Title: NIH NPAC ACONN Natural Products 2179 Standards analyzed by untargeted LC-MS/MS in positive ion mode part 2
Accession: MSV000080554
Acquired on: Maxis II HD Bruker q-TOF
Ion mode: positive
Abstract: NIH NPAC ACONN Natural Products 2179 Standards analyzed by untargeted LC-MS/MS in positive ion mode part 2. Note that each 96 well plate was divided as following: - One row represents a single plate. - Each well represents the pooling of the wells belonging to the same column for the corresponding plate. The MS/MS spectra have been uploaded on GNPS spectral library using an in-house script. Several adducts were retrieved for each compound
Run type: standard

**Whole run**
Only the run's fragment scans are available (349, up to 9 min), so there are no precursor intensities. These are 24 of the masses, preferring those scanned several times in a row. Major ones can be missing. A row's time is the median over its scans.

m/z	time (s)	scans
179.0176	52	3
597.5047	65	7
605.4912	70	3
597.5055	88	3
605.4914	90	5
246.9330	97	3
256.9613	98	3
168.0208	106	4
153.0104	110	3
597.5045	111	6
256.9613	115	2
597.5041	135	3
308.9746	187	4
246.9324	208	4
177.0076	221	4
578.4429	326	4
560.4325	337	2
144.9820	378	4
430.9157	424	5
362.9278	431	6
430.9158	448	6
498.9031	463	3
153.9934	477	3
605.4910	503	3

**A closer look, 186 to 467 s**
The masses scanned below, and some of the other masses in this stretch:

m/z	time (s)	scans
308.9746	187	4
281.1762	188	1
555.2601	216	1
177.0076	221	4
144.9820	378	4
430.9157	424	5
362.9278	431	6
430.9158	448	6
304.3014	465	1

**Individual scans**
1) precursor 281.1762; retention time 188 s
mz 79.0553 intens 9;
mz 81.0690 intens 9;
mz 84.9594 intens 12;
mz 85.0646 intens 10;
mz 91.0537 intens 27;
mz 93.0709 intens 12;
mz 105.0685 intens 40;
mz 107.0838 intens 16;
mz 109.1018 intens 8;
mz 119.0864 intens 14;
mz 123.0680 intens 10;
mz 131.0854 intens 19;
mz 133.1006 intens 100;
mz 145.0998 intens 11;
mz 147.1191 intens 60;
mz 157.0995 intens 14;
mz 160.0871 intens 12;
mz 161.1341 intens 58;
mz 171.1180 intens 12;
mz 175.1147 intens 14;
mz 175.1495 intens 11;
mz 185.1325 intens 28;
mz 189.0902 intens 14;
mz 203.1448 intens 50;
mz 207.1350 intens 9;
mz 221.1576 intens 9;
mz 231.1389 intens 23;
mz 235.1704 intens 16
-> The ion is C16H25O4+.

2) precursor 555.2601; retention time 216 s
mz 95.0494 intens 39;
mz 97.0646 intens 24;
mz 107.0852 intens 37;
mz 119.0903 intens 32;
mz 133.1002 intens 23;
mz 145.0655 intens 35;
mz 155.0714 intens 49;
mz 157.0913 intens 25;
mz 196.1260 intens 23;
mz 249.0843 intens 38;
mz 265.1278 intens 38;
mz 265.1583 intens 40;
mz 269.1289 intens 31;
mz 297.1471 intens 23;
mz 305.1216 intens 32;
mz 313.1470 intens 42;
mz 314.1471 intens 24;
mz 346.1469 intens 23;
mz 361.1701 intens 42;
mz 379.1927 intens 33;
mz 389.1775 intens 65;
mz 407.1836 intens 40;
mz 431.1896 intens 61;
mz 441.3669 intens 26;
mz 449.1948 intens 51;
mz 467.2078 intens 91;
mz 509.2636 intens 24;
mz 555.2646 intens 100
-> The ion is C31H39O9+.

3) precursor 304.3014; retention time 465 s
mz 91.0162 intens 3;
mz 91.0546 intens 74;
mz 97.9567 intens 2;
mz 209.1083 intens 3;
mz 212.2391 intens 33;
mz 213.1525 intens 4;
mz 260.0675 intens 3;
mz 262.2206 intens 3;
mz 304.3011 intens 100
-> The ion is C21H38N+. Class: Benzene and substituted derivatives.

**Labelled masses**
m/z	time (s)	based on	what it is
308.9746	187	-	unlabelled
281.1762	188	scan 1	C16H25O4+
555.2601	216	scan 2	C31H39O9+
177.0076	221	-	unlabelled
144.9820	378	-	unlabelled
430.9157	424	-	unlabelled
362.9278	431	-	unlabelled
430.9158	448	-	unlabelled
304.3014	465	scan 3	C21H38N+